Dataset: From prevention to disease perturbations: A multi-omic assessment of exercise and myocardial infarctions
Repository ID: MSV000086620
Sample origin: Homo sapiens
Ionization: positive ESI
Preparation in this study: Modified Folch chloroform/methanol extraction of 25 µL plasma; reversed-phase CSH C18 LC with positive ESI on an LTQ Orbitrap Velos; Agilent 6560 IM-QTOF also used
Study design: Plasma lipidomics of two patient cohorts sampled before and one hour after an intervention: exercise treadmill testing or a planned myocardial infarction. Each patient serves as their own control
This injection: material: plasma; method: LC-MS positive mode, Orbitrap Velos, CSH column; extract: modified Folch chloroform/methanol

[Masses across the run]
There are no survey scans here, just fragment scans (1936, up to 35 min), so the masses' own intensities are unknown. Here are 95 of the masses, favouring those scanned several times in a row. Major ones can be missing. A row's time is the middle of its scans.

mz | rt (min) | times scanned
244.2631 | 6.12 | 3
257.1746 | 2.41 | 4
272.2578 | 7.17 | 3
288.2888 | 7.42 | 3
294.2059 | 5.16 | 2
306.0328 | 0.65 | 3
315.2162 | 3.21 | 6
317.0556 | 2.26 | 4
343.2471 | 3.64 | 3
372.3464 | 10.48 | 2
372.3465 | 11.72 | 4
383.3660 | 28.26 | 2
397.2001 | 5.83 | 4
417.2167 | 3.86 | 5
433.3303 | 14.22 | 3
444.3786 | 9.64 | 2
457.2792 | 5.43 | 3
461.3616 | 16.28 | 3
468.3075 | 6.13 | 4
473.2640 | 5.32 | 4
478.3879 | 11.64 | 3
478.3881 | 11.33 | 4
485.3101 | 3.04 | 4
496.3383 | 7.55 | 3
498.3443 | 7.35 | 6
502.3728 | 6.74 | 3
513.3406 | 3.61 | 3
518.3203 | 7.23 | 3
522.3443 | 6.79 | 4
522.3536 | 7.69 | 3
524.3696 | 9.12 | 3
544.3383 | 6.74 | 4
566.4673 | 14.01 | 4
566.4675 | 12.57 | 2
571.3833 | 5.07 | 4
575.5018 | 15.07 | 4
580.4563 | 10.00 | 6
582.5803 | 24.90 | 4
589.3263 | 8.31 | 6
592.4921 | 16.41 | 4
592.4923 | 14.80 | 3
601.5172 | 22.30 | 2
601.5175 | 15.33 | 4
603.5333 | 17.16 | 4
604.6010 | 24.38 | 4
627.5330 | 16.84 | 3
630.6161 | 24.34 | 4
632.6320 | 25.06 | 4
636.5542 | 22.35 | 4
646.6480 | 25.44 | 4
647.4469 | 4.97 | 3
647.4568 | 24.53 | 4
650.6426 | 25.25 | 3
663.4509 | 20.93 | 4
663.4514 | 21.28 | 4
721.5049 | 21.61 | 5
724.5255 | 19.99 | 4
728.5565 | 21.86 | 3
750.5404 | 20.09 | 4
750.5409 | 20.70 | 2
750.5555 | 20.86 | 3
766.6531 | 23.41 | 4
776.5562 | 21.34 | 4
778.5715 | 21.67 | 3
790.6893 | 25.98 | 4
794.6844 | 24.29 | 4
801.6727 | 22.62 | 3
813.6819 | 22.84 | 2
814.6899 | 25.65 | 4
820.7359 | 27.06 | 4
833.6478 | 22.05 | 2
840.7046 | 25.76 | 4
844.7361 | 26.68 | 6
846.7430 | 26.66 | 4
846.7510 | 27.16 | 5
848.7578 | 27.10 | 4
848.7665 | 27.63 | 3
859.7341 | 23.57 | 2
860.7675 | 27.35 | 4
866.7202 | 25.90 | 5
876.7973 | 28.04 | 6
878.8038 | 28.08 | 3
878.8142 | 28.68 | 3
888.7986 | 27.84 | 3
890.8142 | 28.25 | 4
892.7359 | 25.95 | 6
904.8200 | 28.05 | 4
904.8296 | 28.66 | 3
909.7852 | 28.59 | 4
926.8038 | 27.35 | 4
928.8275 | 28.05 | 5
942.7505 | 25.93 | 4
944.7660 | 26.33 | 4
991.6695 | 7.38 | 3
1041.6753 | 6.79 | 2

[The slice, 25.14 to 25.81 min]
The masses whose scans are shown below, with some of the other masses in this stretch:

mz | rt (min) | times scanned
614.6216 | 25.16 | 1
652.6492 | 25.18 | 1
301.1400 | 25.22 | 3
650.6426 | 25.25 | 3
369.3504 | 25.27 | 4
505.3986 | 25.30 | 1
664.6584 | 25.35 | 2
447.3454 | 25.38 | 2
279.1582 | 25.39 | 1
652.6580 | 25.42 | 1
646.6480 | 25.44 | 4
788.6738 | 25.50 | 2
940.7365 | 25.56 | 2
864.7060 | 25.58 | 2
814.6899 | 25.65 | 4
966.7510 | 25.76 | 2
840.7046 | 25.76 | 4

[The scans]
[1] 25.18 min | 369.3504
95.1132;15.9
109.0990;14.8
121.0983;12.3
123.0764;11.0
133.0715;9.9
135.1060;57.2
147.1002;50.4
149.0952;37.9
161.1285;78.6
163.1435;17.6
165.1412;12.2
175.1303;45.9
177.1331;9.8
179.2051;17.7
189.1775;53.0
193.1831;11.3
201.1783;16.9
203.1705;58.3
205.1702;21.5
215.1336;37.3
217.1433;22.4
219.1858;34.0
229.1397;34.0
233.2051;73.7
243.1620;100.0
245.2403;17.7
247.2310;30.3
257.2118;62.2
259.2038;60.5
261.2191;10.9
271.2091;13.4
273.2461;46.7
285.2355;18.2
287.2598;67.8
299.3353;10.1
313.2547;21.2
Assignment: Best ion formula, uncertain: C27H45+. A better scan would help confirm this. Some main peaks are unassigned, so the spectrum may be mixed.

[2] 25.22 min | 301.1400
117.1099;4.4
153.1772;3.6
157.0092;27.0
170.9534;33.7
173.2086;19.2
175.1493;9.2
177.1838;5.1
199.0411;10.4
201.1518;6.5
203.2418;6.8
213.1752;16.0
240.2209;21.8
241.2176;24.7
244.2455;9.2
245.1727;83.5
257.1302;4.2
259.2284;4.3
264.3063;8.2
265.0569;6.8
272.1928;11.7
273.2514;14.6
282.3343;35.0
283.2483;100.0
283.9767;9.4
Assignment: The ion is C16H22NaO4+. Another ion of the same compound would help confirm this.

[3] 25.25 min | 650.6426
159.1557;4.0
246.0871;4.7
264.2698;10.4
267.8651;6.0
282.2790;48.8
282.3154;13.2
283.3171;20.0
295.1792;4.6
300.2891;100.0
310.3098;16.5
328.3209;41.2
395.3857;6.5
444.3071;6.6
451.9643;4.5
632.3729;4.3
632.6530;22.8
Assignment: Fragment formulas: 300.2891 C18H38NO2+, 282.2790 C18H36NO+. C42H84NO3+; most likely C42H85NO4 as [M+H-H2O]+. No structure assigned.

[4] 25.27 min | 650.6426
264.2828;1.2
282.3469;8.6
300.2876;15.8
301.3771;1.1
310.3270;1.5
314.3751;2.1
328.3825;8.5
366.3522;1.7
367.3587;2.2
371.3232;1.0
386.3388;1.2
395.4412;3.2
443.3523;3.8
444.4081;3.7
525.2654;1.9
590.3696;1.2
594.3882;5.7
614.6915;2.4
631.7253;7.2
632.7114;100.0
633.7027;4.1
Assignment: Best ion formula, uncertain: C42H84NO3+. A better scan would help confirm this. Some main peaks are unassigned, so the spectrum may be mixed.

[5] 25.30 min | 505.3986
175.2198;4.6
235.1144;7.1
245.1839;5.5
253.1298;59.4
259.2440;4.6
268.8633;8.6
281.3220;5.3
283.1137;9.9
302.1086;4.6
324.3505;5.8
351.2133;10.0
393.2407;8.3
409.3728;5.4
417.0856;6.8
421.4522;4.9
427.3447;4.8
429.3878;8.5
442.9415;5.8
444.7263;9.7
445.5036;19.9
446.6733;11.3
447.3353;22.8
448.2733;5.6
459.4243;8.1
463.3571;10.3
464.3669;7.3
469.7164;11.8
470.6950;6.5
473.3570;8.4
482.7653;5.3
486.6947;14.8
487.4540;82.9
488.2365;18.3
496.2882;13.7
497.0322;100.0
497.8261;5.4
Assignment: Best ion formula, uncertain: C30H53N2O4+. A better scan would help confirm this. Some main peaks are unassigned, so the spectrum may be mixed.

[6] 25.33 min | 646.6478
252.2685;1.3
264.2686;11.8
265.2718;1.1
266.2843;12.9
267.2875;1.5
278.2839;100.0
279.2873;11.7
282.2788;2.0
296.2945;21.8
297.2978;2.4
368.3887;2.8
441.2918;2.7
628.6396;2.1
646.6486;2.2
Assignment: The ion is C43H84NO2+. Class: Sphingolipids.

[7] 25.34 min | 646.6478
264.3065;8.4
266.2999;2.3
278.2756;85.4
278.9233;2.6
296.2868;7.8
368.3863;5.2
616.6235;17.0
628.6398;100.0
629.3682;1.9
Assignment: Best ion formula, uncertain: C43H84NO2+. A better scan would help confirm this. Some main peaks are unassigned, so the spectrum may be mixed.

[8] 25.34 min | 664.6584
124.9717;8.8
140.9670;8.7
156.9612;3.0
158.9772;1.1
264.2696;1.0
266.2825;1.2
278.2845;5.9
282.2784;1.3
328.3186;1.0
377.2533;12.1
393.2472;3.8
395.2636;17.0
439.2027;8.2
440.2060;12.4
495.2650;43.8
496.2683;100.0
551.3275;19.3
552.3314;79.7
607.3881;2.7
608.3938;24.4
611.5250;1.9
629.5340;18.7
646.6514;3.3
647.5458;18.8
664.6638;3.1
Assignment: Best ion formula, uncertain: C43H86NO3+. Some main peaks are unassigned, so the spectrum may be mixed.

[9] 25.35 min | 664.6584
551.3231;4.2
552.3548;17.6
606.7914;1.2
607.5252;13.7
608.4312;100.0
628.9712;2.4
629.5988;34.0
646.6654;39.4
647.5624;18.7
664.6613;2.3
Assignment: Best ion formula, uncertain: C43H86NO3+. A better scan would help confirm this. Some main peaks are unassigned, so the spectrum may be mixed.

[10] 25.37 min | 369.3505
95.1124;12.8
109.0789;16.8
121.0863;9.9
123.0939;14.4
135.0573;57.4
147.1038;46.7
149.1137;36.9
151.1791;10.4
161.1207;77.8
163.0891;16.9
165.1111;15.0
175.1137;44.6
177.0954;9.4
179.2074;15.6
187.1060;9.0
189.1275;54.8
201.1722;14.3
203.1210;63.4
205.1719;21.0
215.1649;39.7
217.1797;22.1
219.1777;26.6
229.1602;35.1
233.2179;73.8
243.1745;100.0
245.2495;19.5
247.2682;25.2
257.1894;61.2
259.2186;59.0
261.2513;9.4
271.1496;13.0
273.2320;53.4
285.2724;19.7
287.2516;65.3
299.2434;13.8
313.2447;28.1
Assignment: The ion is C27H45+. A better scan would help confirm this. Some main peaks are unassigned, so the spectrum may be mixed.

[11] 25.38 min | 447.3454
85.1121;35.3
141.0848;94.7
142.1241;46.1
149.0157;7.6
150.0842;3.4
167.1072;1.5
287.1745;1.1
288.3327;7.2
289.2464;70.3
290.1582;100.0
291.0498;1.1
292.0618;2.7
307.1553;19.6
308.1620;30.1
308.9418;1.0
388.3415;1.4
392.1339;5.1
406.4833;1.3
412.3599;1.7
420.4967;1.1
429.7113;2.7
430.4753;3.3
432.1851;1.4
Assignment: Best ion formula, uncertain: C28H47O4+. A better scan would help confirm this. Some main peaks are unassigned, so the spectrum may be mixed.

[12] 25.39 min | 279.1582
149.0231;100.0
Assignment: C16H23O4+; most likely C16H22O4 as [M+H]+. No structure assigned. A better scan would help confirm this.
Candidates for C16H22O4 [M+H]+, with the chance of each: Dibutyl phthalate, CCCCOC(=O)c1ccccc1C(=O)OCCCC: 0.25; Diisobutyl phthalate, CC(C)COC(=O)c1ccccc1C(=O)OCC(C)C: 0.07; Octyl hydrogen phthalate, CCCCCCCCOC(=O)c1ccccc1C(=O)O: 0.05; other: 0.63

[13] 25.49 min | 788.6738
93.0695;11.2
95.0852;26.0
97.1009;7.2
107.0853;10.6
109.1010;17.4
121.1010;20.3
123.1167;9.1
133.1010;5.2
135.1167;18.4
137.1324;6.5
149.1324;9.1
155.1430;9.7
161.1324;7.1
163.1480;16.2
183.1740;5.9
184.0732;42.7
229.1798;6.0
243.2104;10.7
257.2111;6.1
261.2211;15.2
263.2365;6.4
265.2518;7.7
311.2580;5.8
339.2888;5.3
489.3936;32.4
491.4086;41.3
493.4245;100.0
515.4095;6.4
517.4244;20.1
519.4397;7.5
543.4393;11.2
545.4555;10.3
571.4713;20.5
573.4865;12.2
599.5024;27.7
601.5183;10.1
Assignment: Level 3: TG 46:4 | C49H86O6 | [M+NH4]+. Only the total of carbons and double bonds is known.

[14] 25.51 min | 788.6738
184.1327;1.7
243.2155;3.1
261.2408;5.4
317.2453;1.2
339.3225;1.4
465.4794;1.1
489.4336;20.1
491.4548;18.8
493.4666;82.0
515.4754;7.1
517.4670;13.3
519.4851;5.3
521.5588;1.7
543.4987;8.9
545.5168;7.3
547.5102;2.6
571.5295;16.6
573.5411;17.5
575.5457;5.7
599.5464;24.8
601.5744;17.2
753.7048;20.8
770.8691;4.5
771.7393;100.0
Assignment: Best ion formula, uncertain: C49H90NO6+. A better scan would help confirm this.

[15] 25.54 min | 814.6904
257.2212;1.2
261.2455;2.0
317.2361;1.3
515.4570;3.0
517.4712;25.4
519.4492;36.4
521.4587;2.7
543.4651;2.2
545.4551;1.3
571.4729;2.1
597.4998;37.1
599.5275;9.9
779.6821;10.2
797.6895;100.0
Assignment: Best ion formula, uncertain: C51H92NO6+.

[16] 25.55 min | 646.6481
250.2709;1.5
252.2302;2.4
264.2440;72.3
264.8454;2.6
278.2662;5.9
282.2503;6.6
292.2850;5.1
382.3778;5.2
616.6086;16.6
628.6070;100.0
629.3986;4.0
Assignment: The ion is C43H84NO2+. A better scan would help confirm this. Some main peaks are unassigned, so the spectrum may be mixed.

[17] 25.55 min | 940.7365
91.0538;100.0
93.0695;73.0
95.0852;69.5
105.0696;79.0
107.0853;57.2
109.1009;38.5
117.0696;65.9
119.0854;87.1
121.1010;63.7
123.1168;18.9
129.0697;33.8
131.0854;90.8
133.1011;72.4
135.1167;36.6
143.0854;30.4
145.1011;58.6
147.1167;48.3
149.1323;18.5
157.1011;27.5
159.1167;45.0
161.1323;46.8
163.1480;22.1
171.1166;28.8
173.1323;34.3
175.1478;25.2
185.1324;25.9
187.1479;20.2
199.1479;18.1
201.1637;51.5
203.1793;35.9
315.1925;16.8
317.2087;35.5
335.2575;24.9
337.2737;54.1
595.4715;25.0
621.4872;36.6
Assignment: Lipid: TG 58:12 (C61H94O6, [M+NH4]+). Only the total of carbons and double bonds is known.

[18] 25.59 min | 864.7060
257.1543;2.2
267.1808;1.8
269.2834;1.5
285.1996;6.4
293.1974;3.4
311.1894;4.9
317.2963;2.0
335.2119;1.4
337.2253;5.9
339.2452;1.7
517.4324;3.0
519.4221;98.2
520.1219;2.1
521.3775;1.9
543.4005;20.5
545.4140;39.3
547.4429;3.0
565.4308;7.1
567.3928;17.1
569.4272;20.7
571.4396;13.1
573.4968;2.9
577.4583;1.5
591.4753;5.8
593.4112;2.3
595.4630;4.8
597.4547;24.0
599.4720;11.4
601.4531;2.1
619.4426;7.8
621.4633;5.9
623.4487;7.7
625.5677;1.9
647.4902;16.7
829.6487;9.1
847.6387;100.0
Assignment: Best ion formula, uncertain: C55H94NO6+.

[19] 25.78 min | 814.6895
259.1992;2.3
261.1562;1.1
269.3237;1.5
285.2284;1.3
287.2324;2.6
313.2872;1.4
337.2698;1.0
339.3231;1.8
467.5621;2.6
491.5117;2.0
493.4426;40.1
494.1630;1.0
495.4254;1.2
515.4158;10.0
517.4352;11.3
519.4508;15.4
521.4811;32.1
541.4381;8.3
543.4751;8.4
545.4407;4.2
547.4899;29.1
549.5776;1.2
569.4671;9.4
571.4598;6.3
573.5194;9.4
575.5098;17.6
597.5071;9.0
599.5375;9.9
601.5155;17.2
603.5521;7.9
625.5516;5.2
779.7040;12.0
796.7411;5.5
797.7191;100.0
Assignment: Best ion formula, uncertain: C51H92NO6+.

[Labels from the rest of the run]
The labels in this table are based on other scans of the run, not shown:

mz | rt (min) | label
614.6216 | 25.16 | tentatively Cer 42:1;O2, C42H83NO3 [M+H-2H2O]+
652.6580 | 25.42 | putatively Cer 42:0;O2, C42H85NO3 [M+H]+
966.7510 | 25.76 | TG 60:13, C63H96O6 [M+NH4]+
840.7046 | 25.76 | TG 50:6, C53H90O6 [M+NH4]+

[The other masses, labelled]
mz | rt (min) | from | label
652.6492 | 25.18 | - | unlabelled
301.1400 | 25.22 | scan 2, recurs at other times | probably C16H22NaO4+ (perhaps background, or a peak's tail)
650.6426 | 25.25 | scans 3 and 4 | probably C42H85NO4 [M+H-H2O]+
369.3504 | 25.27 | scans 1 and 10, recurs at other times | tentatively C27H45+ (the spectrum may be mixed) (perhaps background, or a peak's tail)
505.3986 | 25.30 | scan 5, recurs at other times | tentatively C30H53N2O4+ (the spectrum may be mixed) (perhaps background, or a peak's tail)
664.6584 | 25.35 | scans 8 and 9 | tentatively C43H86NO3+ (the spectrum may be mixed)
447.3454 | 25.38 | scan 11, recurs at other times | tentatively C28H47O4+ (the spectrum may be mixed) (perhaps background, or a peak's tail)
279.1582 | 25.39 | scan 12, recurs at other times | probably C16H22O4 [M+H]+ (perhaps background, or a peak's tail)
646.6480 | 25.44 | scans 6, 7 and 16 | C43H84NO2+
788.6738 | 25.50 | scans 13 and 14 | TG 46:4, C49H86O6 [M+NH4]+
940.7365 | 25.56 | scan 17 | TG 58:12, C61H94O6 [M+NH4]+
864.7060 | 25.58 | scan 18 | tentatively C55H94NO6+
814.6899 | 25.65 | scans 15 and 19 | tentatively C51H92NO6+